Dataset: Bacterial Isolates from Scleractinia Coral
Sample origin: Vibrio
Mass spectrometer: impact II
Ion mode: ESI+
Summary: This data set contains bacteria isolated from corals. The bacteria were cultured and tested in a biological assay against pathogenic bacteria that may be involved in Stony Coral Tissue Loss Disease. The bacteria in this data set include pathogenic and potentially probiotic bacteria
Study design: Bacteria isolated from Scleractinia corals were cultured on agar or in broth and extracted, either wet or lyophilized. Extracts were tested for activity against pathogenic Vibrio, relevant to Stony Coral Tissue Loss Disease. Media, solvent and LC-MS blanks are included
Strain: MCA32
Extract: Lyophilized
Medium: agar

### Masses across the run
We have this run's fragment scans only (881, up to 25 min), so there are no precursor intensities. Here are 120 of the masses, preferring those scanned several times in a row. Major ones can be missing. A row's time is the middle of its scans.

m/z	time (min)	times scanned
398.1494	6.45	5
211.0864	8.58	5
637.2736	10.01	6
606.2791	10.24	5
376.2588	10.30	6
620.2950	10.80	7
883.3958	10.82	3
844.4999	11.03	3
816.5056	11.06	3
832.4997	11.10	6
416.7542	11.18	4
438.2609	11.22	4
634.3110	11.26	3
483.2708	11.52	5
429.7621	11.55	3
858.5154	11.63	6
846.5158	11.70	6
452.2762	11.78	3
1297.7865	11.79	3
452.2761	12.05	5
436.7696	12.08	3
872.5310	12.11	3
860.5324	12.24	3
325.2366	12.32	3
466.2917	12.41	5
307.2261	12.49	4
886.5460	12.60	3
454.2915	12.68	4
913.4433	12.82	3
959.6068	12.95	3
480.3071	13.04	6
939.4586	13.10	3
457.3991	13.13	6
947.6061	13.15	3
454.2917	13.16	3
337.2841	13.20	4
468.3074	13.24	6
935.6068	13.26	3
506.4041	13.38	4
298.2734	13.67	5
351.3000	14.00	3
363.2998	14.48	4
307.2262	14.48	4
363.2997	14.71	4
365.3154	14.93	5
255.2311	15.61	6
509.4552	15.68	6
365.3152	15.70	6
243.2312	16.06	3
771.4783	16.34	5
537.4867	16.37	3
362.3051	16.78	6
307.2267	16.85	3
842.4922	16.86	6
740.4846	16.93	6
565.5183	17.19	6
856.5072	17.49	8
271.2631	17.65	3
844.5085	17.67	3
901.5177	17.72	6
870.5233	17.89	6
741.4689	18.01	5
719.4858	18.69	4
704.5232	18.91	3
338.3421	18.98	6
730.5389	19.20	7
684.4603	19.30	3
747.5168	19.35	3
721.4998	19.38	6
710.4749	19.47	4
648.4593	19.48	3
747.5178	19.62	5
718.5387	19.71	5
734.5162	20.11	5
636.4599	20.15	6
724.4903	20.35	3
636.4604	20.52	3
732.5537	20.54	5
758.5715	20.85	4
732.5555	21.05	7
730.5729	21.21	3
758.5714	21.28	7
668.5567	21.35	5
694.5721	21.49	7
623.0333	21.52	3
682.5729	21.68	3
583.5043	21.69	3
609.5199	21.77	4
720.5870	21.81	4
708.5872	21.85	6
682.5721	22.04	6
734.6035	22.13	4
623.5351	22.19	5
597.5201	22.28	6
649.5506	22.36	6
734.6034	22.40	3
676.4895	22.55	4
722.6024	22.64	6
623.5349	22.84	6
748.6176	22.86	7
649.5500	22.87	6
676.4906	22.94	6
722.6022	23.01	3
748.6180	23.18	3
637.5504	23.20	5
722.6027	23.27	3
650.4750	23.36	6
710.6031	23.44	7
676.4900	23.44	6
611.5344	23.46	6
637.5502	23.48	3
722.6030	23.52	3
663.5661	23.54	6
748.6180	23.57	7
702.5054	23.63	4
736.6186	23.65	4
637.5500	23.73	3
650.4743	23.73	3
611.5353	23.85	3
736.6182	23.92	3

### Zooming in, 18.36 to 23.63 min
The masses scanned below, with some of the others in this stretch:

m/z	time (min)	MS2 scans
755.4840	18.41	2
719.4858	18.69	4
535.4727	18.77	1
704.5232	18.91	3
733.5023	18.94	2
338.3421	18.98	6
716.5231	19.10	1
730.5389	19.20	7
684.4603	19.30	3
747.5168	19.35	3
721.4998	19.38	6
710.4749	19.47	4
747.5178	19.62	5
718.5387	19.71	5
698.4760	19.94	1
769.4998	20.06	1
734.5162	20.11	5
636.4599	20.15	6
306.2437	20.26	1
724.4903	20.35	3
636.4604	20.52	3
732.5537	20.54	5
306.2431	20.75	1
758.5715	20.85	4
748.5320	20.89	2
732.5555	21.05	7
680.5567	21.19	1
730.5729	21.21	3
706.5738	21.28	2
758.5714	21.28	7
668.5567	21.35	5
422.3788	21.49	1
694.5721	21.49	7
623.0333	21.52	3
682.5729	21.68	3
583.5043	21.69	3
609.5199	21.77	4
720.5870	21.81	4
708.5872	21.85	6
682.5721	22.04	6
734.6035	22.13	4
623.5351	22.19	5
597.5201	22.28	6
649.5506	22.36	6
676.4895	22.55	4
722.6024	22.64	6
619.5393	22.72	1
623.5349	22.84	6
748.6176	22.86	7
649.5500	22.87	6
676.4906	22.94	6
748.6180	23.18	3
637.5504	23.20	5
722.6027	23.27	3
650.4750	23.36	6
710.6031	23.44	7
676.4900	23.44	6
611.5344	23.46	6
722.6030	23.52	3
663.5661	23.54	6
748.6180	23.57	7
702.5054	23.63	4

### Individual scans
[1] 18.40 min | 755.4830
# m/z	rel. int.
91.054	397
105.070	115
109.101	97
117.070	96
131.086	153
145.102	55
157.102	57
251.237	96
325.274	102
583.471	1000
C41H72O10P+; most likely C41H71O10P as [M+H]+. No structure assigned. Estimated probability 0.96.
Fragment ions:
91.054 C7H7+
105.070 C8H9+
109.101 C8H13+
117.070 C9H9+
131.086 C10H11+
145.102 C11H13+
157.102 C12H13+
251.237 C17H31O+
325.274 C20H37O3+

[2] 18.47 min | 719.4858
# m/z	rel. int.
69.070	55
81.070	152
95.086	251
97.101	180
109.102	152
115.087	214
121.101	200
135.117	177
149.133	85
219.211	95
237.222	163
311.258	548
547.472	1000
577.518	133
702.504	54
Tentative composition C38H72O10P+.
Fragment ions:
69.070 C5H9+
81.070 C6H9+
95.086 C7H11+
97.101 C7H13+
109.102 C8H13+
121.101 C9H13+
135.117 C10H15+
149.133 C11H17+
219.211 C16H27+
237.222 C16H29O+
311.258 C19H35O3+
547.472 C35H63O4+ (C3H9O6P lost)
577.518 C37H69O4+ (CH3O6P lost)

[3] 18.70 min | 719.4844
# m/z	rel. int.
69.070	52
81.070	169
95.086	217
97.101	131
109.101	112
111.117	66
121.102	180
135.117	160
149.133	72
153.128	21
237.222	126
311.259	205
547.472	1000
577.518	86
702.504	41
Tentative composition C38H72O10P+.
Fragment ions:
69.070 C5H9+
81.070 C6H9+
95.086 C7H11+
97.101 C7H13+
109.101 C8H13+
111.117 C8H15+
121.102 C9H13+
135.117 C10H15+
149.133 C11H17+
237.222 C16H29O+
311.259 C19H35O3+
547.472 C35H63O4+ (C3H9O6P lost)
577.518 C37H69O4+ (CH3O6P lost)

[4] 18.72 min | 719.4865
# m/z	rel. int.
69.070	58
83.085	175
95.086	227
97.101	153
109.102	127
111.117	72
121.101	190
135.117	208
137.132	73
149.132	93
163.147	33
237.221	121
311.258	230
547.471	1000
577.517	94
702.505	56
Tentative composition C38H72O10P+.
Fragment ions:
69.070 C5H9+
83.085 C6H11+
95.086 C7H11+
97.101 C7H13+
109.102 C8H13+
111.117 C8H15+
121.101 C9H13+
135.117 C10H15+
137.132 C10H17+
149.132 C11H17+
237.221 C16H29O+
311.258 C19H35O3+
547.471 C35H63O4+ (C3H9O6P lost)
577.517 C37H69O4+ (CH3O6P lost)

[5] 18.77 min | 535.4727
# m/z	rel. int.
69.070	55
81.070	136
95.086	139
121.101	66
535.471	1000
Tentative composition C34H63O4+. Estimated probability 0.59.
Fragment ions:
69.070 C5H9+
81.070 C6H9+
95.086 C7H11+
121.101 C9H13+
535.471 C34H63O4+ (precursor)

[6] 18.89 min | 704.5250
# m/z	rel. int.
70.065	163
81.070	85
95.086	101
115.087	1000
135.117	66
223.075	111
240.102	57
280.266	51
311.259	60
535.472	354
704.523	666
Tentative composition C38H75NO8P+. This scan alone may not settle the call.

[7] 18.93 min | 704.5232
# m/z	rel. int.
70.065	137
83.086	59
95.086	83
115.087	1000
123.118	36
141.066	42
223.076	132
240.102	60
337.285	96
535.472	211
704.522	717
The ion is C38H75NO8P+. This scan alone may not settle the call.

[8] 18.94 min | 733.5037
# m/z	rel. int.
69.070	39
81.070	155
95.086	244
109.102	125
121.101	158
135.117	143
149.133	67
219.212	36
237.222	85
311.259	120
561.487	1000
Tentative composition C39H74O10P+.
Fragment ions:
81.070 C6H9+
95.086 C7H11+
109.102 C8H13+
121.101 C9H13+
135.117 C10H15+
149.133 C11H17+
237.222 C16H29O+
311.259 C19H35O3+
561.487 C36H65O4+ (C3H9O6P lost)

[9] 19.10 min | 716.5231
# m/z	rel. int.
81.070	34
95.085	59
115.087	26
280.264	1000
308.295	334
Tentative composition C39H75NO8P+. Estimated probability 0.64.
Ranked candidates for C39H74NO8P [M+H]+:
CCCCCCC=CCCCCCCCC(=O)NCCOP(=O)(O)OCC(O)COC(=O)CCCCCCCC=CCCCCCCCC (0.08)
CCCCCCC=CCCCCCCCC(=O)OCC(O)COP(=O)(O)OCCNC(=O)CCCCCCCC=CCCCCCCCC (0.03)
something else (0.89)
Fragment ions:
95.085 C7H11+
280.264 C18H34NO+
308.295 C20H38NO+

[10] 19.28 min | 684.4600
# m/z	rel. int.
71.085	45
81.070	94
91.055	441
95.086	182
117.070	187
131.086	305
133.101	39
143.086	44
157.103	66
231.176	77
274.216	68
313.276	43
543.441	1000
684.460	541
Fragments are those of a phosphatidylethanolamine. Mass fits PE 32:4, C37H66NO8P, as [M+H]+.
Fragment ions:
71.085 C5H11+
81.070 C6H9+
91.055 C7H7+
95.086 C7H11+
117.070 C9H9+
131.086 C10H11+
143.086 C11H11+
274.216 C18H28NO+
543.441 C35H59O4+ (C2H8NO4P lost)
684.460 C37H67NO8P+ (precursor)

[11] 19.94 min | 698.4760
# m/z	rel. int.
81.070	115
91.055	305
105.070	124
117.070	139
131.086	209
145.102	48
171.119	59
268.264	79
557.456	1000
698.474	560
[M+H]+ of PE 33:4, C38H68NO8P (rule-based lipid annotation).
Fragment ions:
81.070 C6H9+
91.055 C7H7+
105.070 C8H9+
117.070 C9H9+
131.086 C10H11+
145.102 C11H13+
268.264 C17H34NO+
557.456 C36H61O4+ (C2H8NO4P lost)
698.474 C38H69NO8P+ (precursor)

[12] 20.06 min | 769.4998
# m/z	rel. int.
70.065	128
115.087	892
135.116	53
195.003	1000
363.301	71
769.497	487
Low-mass fragments fit 115.087 C5H11N2O+, 70.065 C4H8N+.

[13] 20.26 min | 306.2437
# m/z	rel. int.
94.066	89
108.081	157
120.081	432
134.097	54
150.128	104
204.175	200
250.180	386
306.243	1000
The ion is C19H32NO2+. Estimated probability 0.99.
Fragment ions:
94.066 C6H8N+
108.081 C7H10N+ (C12H22O2 lost)
120.081 C8H10N+ (C11H22O2 lost)
134.097 C9H12N+ (C10H20O2 lost)
150.128 C10H16N+ (C9H16O2 lost)
204.175 C14H22N+ (C5H10O2 lost)
250.180 C15H24NO2+ (C4H8 lost)
306.243 C19H32NO2+ (precursor)

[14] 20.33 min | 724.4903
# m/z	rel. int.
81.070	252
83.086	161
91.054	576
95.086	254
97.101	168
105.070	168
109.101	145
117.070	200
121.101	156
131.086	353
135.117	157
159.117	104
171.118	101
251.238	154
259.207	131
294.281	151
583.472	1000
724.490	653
Level 3: PE 35:5 | C40H70NO8P | [M+H]+.
Fragment ions:
81.070 C6H9+
83.086 C6H11+
91.054 C7H7+
95.086 C7H11+
97.101 C7H13+
105.070 C8H9+
109.101 C8H13+
117.070 C9H9+
121.101 C9H13+
131.086 C10H11+
135.117 C10H15+
159.117 C12H15+
171.118 C13H15+
251.238 C17H31O+
259.207 C18H27O+
294.281 C19H36NO+
583.472 C38H63O4+ (C2H8NO4P lost)
724.490 C40H71NO8P+ (precursor)

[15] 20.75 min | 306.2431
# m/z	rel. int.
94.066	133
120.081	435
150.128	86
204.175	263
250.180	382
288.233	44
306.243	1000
The ion is C19H32NO2+. Estimated probability 0.99.
Fragment ions:
94.066 C6H8N+
120.081 C8H10N+ (C11H22O2 lost)
150.128 C10H16N+ (C9H16O2 lost)
204.175 C14H22N+ (C5H10O2 lost)
250.180 C15H24NO2+ (C4H8 lost)
288.233 C19H30NO+ (H2O lost)
306.243 C19H32NO2+ (precursor)

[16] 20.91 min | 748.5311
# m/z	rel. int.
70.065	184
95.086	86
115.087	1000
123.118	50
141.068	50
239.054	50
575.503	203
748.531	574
Low-mass fragments fit 123.118 C9H15+, 115.087 C5H11N2O+, 95.086 C7H11+, 70.065 C4H8N+.

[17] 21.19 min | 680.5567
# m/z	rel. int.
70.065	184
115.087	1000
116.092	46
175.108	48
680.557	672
Tentative composition C39H74N3O6+. Another ion of the same compound would help confirm this. Estimated probability 0.84.
Fragment ions:
70.065 C4H8N+
115.087 C5H11N2O+
175.108 C7H15N2O3+
680.557 C39H74N3O6+ (precursor)

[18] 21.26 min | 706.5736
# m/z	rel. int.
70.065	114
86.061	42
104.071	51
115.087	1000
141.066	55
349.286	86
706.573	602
Low-mass fragments fit 115.087 C5H11N2O+, 104.071 C4H10NO2+, 70.065 C4H8N+.

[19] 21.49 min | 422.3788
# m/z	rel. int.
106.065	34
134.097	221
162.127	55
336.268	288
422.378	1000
The ion is C30H48N+. Estimated probability 0.99.
Fragment ions:
106.065 C7H8N+
134.097 C9H12N+
162.127 C11H16N+
336.268 C24H34N+ (C6H14 lost)
422.378 C30H48N+ (precursor)

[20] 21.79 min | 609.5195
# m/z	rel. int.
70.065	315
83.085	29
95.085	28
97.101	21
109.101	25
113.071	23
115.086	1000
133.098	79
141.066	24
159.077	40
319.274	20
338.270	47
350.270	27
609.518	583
C36H69N2O5+; most likely C36H68N2O5 as [M+H]+. No structure assigned. Estimated probability 0.97.
Ranked candidates for C36H68N2O5 [M+H]+:
CCCCCCC=CCCCCCCCC(=O)OC(CCCCCCC)CCCCCCC(=O)NC(CCCN)C(=O)O (0.15)
CCCCCC=CCCCCCCCC(=O)OC(CCCCCCCC)CCCCCCC(=O)NC(CCCN)C(=O)O (0.04)
CCCCCCC=CCCCCCCCC(=O)OC(CCCCCCCCCCCC)CC(=O)NC(CCCN)C(=O)O (in silico) (0.04)
CCCCCCC=CCCCCCCCC(=O)OC(CCCCCCCC)CCCCCC(=O)NC(CCCN)C(=O)O (in silico) (0.03)
something else (0.74)
Fragment ions:
70.065 C4H8N+
115.086 C5H11N2O+
133.098 C5H13N2O2+
338.270 C20H36NO3+
609.518 C36H69N2O5+ (precursor)

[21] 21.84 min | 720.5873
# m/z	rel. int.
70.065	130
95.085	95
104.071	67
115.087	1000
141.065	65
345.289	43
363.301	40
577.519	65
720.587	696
Low-mass fragments fit 141.065 C6H9N2O2+, 115.087 C5H11N2O+, 104.071 C4H10NO2+, 95.085 C7H11+, 70.065 C4H8N+. Formula candidates: C42H78N3O6+ 0.09.

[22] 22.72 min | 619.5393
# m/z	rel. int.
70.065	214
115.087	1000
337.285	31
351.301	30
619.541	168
Tentative composition C38H71N2O4+. Another ion of the same compound would help confirm this. Estimated probability 0.86.
Fragment ions:
70.065 C4H8N+
115.087 C5H11N2O+
619.541 C38H71N2O4+ (precursor)

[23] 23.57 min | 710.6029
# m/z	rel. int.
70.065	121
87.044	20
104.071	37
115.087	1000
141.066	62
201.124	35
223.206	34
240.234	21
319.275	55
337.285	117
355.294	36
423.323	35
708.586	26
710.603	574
C41H80N3O6+; most likely C41H79N3O6 as [M+H]+. No structure assigned. Estimated probability 0.88.
Ranked candidates for C41H79N3O6 [M+H]+:
CCCCCCCCCCCCCCCC(=O)OC(CCCCCCCCCCCCC)CC(=O)NC(CCCN)C(=O)NCCCC(=O)O (in silico) (0.11)
something else (0.89)
Fragment ions:
70.065 C4H8N+
115.087 C5H11N2O+
141.066 C6H9N2O2+
319.275 C20H35N2O+
337.285 C20H37N2O2+
710.603 C41H80N3O6+ (precursor)

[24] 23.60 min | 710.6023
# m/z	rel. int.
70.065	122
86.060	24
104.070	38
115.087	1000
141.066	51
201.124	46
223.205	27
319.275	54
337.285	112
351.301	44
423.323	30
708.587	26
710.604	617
C41H80N3O6+; most likely C41H79N3O6 as [M+H]+. No structure assigned. Estimated probability 0.90.
Ranked candidates for C41H79N3O6 [M+H]+:
CCCCCCCCCCCCCCCC(=O)OC(CCCCCCCCCCCCC)CC(=O)NC(CCCN)C(=O)NCCCC(=O)O (in silico) (0.11)
something else (0.89)
Fragment ions:
70.065 C4H8N+
115.087 C5H11N2O+
141.066 C6H9N2O2+
201.124 C9H17N2O3+
319.275 C20H35N2O+
337.285 C20H37N2O2+
351.301 C21H39N2O2+
710.604 C41H80N3O6+ (precursor)

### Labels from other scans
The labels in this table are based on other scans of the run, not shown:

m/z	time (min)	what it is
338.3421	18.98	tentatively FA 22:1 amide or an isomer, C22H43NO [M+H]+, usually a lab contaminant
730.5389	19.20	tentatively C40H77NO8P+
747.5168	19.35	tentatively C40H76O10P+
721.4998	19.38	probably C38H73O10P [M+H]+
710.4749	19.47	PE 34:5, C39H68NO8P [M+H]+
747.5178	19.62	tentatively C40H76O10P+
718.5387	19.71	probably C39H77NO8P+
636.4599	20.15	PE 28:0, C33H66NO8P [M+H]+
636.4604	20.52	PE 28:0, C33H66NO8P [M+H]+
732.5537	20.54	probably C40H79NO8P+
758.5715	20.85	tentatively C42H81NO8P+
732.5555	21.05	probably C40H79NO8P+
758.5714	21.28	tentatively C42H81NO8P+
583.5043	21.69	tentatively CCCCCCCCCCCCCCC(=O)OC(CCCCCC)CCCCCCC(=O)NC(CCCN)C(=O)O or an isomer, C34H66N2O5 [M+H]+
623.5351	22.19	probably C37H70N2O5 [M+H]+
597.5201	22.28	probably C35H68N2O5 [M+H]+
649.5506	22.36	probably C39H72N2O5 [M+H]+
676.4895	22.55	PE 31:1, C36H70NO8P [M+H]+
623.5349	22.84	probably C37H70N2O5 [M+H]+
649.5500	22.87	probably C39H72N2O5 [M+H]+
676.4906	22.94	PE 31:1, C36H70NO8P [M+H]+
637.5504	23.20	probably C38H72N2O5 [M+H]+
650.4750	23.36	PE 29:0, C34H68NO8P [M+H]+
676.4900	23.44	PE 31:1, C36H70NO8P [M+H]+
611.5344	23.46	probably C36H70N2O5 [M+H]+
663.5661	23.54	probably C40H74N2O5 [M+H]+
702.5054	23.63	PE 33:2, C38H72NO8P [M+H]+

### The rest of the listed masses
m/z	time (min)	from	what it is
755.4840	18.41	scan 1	probably C41H71O10P [M+H]+
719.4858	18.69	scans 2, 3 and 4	tentatively C38H72O10P+
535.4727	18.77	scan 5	tentatively C34H63O4+
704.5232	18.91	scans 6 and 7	tentatively C38H75NO8P+
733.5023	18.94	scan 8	tentatively C39H74O10P+
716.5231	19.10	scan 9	tentatively C39H75NO8P+
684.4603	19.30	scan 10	PE 32:4, C37H66NO8P [M+H]+
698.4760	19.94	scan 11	PE 33:4, C38H68NO8P [M+H]+
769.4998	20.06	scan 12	not assigned
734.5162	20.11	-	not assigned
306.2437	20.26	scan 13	C19H32NO2+
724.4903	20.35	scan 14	PE 35:5, C40H70NO8P [M+H]+
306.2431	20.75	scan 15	C19H32NO2+
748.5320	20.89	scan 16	not assigned
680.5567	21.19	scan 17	tentatively C39H74N3O6+
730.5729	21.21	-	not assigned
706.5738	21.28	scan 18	not assigned
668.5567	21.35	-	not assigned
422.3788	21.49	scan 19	C30H48N+
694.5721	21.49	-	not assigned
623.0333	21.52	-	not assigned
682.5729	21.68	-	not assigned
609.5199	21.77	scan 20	probably C36H68N2O5 [M+H]+
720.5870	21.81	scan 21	not assigned
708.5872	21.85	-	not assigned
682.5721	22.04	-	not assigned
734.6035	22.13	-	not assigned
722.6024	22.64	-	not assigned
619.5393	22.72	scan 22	tentatively C38H71N2O4+
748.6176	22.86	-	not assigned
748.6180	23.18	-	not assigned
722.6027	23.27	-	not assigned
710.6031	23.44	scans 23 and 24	probably C41H79N3O6 [M+H]+
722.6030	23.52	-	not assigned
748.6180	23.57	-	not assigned